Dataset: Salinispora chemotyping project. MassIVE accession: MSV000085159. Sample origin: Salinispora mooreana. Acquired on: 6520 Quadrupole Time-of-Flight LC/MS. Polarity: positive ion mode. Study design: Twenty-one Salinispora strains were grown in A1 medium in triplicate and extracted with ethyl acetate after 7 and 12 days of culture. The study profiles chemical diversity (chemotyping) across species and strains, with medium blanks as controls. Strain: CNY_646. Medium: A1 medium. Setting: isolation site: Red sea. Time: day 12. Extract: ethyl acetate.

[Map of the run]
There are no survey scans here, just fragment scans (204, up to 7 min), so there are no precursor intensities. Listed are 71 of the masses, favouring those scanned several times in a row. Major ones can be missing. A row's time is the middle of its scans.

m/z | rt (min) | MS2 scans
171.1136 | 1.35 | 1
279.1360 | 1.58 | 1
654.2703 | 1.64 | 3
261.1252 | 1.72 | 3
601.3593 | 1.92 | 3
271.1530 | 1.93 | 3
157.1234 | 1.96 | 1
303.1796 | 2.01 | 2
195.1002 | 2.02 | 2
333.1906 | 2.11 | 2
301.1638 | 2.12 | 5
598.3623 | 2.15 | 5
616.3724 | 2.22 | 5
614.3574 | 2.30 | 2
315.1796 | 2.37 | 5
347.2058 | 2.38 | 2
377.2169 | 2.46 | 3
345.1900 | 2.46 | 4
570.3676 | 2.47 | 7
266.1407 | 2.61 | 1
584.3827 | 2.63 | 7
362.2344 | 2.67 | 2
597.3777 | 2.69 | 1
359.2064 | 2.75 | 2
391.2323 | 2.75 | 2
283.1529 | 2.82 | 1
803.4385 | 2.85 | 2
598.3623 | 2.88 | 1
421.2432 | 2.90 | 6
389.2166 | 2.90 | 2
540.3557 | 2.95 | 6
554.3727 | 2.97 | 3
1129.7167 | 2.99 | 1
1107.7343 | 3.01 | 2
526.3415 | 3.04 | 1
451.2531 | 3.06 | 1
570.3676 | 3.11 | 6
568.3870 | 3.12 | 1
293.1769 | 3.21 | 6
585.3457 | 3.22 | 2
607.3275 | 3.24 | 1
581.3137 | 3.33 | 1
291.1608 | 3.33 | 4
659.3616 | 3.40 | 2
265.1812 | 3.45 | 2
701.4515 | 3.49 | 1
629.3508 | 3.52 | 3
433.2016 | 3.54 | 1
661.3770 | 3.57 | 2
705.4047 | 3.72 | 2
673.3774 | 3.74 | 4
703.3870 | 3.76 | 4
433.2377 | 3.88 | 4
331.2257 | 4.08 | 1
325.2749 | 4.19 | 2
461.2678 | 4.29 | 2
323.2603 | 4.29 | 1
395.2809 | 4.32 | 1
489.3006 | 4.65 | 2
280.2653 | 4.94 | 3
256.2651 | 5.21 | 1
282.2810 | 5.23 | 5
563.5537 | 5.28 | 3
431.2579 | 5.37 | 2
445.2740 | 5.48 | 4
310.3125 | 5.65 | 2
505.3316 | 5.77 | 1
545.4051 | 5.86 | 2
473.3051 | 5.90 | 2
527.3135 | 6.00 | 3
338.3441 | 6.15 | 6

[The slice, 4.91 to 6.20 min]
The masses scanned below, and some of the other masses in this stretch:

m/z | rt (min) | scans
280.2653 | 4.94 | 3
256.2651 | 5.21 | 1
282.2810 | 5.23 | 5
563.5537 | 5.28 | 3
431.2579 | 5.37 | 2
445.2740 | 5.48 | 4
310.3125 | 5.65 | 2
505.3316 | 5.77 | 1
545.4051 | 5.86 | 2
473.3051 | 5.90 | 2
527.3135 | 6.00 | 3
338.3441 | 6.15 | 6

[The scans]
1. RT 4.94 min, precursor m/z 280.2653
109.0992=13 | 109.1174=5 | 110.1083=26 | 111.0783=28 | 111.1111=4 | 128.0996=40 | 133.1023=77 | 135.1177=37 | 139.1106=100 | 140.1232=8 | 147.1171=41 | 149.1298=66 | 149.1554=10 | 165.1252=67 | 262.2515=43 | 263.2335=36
Likely formula C18H33NO ([M+H]+, ion C18H34NO+).

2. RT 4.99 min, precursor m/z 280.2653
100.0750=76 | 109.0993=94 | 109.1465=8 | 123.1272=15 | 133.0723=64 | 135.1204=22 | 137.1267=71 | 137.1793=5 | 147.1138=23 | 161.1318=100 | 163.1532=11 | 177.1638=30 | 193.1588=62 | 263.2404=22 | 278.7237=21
Best ion formula, uncertain: C18H34NO+. Some main peaks are unassigned, so the spectrum may be mixed.

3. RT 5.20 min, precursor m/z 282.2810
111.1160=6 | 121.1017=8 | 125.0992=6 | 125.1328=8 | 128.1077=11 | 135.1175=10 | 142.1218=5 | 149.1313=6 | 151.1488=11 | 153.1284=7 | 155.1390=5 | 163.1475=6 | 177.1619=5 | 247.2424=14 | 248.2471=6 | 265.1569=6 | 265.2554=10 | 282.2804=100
Likely formula C18H35NO ([M+H]+, ion C18H36NO+). (p = 0.89).
Peak assignments: 111.1160 C8H15+; 121.1017 C9H13+; 125.1328 C9H17+; 128.1077 C7H14NO+; 135.1175 C10H15+; 142.1218 C8H16NO+; 149.1313 C11H17+; 151.1488 C11H19+; 247.2424 C18H31+ loss of H2O + NH3; 282.2804 C18H36NO+ precursor

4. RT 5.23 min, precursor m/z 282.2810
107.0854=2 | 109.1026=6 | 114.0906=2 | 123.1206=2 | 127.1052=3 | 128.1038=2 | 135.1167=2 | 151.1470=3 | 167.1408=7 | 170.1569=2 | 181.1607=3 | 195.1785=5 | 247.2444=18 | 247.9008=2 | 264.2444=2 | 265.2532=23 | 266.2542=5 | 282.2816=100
Mass differences fit NH3 to 265.2532. Formula: undetermined. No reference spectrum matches.

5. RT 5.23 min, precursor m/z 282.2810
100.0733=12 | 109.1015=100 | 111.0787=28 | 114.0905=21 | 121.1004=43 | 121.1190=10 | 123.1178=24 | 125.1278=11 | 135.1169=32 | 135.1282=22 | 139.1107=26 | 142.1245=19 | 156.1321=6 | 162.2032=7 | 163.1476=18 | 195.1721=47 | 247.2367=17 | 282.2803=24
Likely formula C18H35NO ([M+H]+, ion C18H36NO+). (p = 0.72).
Peak assignments: 109.1015 C8H13+; 114.0905 C6H12NO+; 121.1004 C9H13+; 135.1169 C10H15+; 139.1107 C9H15O+; 282.2803 C18H36NO+ precursor

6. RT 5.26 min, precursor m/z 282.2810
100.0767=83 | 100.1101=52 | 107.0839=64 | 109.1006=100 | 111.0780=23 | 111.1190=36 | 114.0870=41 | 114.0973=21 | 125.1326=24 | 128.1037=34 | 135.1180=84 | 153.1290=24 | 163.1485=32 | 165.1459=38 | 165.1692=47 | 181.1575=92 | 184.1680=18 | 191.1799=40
Likely formula C18H35NO ([M+H]+, ion C18H36NO+). Some main peaks are unassigned, so the spectrum may be mixed.

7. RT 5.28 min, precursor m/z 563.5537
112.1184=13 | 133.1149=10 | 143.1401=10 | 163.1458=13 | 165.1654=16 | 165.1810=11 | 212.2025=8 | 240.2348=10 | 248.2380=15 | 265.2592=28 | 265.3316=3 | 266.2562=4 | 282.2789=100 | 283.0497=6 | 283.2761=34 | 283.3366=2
Appears at about the same time as scan 3, and together they fit one molecule, C18H35NO, as [M+H]+ there and [2M+H]+ here. The ion is then C36H71N2O2+.

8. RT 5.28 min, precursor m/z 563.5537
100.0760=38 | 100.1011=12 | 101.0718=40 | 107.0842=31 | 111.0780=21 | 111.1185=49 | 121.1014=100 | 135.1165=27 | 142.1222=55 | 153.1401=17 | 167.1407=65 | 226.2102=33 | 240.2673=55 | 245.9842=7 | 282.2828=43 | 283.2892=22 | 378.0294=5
Appears at about the same time as scan 3, and together they fit one molecule, C18H35NO, as [M+H]+ there and [2M+H]+ here. So this ion is probably C36H71N2O2+.
Peak assignments: 100.0760 C5H10NO+; 101.0718 C4H9N2O+; 107.0842 C8H11+; 121.1014 C9H13+; 135.1165 C10H15+; 142.1222 C8H16NO+; 240.2673 C16H34N+

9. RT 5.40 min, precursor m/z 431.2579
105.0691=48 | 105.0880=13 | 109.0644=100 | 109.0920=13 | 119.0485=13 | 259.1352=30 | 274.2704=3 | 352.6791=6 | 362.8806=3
Best ion formula, uncertain: C22H40O6P+. This scan alone may not settle the call. (p = 0.73).
Chance of each structure for C22H39O6P [M+H]+: Salinipostin H, CCCCCCCCCCCCCOP1(=O)OCC2COC(=O)C2=C(CCC)O1 30%; not listed 70%
Peak assignments: 105.0691 C8H9+; 109.0644 C7H9O+; 119.0485 C8H7O+

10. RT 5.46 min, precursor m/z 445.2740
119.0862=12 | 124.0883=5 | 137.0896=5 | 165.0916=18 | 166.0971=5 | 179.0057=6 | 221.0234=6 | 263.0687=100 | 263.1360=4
Best ion formula, uncertain: C23H42O6P+. (p = 0.54).
Chance of each structure for C23H41O6P [M+H]+: Salinipostin C, CCCCCCCCCCCCCOP1(=O)OCC2COC(=O)C2=C(CCCC)O1 16%; Salinipostin E, CCCCCCCCCCCCCOP1(=O)OCC2COC(=O)C2=C(CC(C)C)O1 15%; not listed 69%
Peak assignments: 119.0862 C9H11+; 165.0916 C10H13O2+; 263.0687 C10H16O6P+

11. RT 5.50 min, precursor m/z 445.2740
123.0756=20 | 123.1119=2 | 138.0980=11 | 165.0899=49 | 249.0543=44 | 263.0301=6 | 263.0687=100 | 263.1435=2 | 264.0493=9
[M+H]+ of C23H41O6P; a weak lead is Salinipostin E, CCCCCCCCCCCCCOP1(=O)OCC2COC(=O)C2=C(CC(C)C)O1 or something close to it. This scan alone may not settle the call. (p = 0.51).
Chance of each structure for C23H41O6P [M+H]+: Salinipostin C, CCCCCCCCCCCCCOP1(=O)OCC2COC(=O)C2=C(CCCC)O1 17%; Salinipostin E, CCCCCCCCCCCCCOP1(=O)OCC2COC(=O)C2=C(CC(C)C)O1 17%; not listed 66%
Peak assignments: 165.0899 C10H13O2+; 263.0687 C10H16O6P+

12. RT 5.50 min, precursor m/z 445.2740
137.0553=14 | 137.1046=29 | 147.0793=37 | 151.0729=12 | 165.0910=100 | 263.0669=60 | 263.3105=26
Likely formula C23H41O6P ([M+H]+, ion C23H42O6P+). (p = 0.77). Class: Lactones.
Chance of each structure for C23H41O6P [M+H]+: Salinipostin C, CCCCCCCCCCCCCOP1(=O)OCC2COC(=O)C2=C(CCCC)O1 25%; Salinipostin E, CCCCCCCCCCCCCOP1(=O)OCC2COC(=O)C2=C(CC(C)C)O1 20%; not listed 55%
Peak assignments: 147.0793 C10H11O+; 165.0910 C10H13O2+; 263.0669 C10H16O6P+

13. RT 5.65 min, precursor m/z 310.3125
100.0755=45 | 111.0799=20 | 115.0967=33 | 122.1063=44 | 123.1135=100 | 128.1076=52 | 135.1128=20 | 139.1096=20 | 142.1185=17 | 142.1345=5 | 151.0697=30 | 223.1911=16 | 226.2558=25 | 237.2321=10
Best ion formula, uncertain: C20H40NO+. This scan alone may not settle the call. Some main peaks are unassigned, so the spectrum may be mixed.

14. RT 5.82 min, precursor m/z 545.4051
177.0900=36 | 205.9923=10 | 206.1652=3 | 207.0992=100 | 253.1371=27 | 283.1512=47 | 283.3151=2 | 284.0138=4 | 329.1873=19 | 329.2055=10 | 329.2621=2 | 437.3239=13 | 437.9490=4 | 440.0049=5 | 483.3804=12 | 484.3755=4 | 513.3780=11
Likely formula C26H52N6O6 ([M+H]+, ion C26H53N6O6+). (p = 0.78).
Chance of each structure for C26H52N6O6 [M+H]+: CCCCCCCCCCCCOCN(COC)c1nc(N(COC)COC)nc(N(COC)COC)n1 (in silico) 22%; not listed 78%
Peak assignments: 177.0900 C11H13O2+; 207.0992 C8H11N6O+; 283.1512 C11H19N6O3+; 329.2055 C16H29N2O5+; 437.3239 C24H43N3O4+•; 483.3804 C25H49N5O4+•; 513.3780 C25H49N6O5+ loss of CH4O

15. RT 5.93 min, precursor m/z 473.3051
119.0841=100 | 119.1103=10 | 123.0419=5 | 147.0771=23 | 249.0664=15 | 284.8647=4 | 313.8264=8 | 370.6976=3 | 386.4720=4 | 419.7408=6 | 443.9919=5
Likely formula C25H45O6P ([M+H]+, ion C25H46O6P+). This scan alone may not settle the call. (p = 0.73).
Chance of each structure for C25H45O6P [M+H]+: Salinipostin A, CCCCCCCCCCCCCCCOP1(=O)OCC2COC(=O)C2=C(CCCC)O1 34%; not listed 66%
Peak assignments: 119.0841 C9H11+; 249.0664 C13H14O3P+

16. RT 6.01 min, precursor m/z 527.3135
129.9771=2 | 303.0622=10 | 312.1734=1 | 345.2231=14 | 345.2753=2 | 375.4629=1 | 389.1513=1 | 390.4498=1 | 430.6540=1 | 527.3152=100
Formula candidates: C30H43N2O6+, score 0.13. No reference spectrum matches.

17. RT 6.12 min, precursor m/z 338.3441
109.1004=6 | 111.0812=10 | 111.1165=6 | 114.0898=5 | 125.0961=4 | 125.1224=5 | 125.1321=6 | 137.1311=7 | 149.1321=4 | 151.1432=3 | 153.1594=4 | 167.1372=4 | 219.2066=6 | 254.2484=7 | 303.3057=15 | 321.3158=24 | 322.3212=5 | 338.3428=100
Tentatively the lipid FA 22:1 amide (C22H43NO, [M+H]+). (p = 0.55).
Peak assignments: 109.1004 C8H13+; 111.0812 C7H11O+; 111.1165 C8H15+; 125.0961 C8H13O+; 125.1321 C9H17+; 137.1311 C10H17+; 149.1321 C11H17+; 254.2484 C16H32NO+ loss of C6H12; 303.3057 C22H39+ loss of H2O + NH3; 321.3158 C22H41O+ loss of NH3; 338.3428 C22H44NO+ precursor

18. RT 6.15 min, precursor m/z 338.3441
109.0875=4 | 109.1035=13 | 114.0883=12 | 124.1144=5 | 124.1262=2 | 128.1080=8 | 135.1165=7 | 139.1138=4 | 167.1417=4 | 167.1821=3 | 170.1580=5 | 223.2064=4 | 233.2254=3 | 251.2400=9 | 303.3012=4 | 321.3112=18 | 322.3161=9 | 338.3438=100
Ion formula C22H44NO+; adduct and structure open.

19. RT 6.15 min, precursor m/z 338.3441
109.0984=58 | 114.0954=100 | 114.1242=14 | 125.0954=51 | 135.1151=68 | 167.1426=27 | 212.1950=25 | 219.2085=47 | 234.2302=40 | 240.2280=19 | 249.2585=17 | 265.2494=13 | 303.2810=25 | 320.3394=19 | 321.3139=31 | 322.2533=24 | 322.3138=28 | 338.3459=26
Ion formula C22H44NO+; adduct and structure open. This scan alone may not settle the call. Some main peaks are unassigned, so the spectrum may be mixed.

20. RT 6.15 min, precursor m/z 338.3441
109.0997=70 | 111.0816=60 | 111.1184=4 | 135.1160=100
Ion formula C22H44NO+; adduct and structure open. This scan alone may not settle the call.

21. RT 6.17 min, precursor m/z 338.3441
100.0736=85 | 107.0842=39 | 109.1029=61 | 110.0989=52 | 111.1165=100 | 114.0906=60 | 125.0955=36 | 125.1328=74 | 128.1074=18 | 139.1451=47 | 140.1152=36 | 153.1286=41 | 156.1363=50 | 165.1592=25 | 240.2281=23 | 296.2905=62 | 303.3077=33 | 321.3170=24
Best ion formula, uncertain: C22H44NO+. Some main peaks are unassigned, so the spectrum may be mixed.

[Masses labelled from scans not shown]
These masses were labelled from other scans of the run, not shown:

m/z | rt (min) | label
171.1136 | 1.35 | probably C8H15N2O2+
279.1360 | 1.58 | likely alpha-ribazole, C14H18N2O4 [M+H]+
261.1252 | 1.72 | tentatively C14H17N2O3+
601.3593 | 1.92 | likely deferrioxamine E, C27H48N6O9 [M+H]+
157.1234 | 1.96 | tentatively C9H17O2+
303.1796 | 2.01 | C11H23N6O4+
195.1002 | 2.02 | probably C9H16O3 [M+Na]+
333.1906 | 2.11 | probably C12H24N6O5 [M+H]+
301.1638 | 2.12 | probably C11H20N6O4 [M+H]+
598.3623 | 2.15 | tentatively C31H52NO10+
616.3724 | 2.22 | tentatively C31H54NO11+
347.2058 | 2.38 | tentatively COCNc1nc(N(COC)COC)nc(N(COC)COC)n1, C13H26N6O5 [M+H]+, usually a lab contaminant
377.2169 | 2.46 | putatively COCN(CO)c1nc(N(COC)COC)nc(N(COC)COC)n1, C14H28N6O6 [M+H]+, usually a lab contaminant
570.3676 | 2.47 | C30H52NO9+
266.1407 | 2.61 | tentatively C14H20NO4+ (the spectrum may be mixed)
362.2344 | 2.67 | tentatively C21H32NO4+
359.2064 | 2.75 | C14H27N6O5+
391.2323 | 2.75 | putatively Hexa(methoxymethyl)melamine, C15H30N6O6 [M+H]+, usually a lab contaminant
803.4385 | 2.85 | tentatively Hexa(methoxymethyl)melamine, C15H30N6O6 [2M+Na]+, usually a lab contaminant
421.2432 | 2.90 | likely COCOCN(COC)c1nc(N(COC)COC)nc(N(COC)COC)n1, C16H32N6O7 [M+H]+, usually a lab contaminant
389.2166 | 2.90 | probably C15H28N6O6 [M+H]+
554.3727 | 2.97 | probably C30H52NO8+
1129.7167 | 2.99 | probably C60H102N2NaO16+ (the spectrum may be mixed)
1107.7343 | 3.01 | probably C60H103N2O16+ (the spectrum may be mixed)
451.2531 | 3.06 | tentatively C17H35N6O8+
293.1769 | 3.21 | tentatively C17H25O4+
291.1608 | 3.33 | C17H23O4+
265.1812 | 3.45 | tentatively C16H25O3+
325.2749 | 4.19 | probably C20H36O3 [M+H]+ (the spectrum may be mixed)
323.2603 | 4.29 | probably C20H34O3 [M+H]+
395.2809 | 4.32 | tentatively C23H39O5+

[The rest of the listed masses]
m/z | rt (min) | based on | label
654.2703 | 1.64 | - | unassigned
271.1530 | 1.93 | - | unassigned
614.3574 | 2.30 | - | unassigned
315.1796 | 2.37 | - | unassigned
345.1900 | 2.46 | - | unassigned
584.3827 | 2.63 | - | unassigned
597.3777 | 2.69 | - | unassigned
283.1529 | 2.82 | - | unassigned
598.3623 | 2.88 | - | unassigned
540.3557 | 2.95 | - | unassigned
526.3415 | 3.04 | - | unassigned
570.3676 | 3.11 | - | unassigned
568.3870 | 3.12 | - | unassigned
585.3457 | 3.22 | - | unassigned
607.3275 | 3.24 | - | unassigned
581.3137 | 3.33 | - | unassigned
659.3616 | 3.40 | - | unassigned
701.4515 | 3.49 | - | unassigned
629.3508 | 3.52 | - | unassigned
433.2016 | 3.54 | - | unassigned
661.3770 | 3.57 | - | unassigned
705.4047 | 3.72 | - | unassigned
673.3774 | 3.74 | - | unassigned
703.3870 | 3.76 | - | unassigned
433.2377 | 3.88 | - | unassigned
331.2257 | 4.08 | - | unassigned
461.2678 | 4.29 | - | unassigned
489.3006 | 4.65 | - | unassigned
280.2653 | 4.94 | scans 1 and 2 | probably C18H33NO [M+H]+
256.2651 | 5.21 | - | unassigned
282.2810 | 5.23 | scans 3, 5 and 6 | probably C18H35NO [M+H]+
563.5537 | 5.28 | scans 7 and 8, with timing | probably [2M+H]+ of the molecule that gives 282.2810 (C18H35NO)
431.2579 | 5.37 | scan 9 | tentatively C22H40O6P+
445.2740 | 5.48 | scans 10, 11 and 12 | tentatively Salinipostin E or an isomer, C23H41O6P [M+H]+
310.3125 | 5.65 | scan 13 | tentatively C20H40NO+ (the spectrum may be mixed)
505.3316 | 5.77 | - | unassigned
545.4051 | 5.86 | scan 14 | probably C26H52N6O6 [M+H]+
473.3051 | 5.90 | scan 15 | probably C25H45O6P [M+H]+
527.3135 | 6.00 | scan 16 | unassigned
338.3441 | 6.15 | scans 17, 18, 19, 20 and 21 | tentatively FA 22:1 amide, C22H43NO [M+H]+, usually a lab contaminant

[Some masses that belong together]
- At 5.23 min, 2 masses probably come from one molecule, C18H35NO: 282.2810 [M+H]+ and 563.5537 [2M+H]+.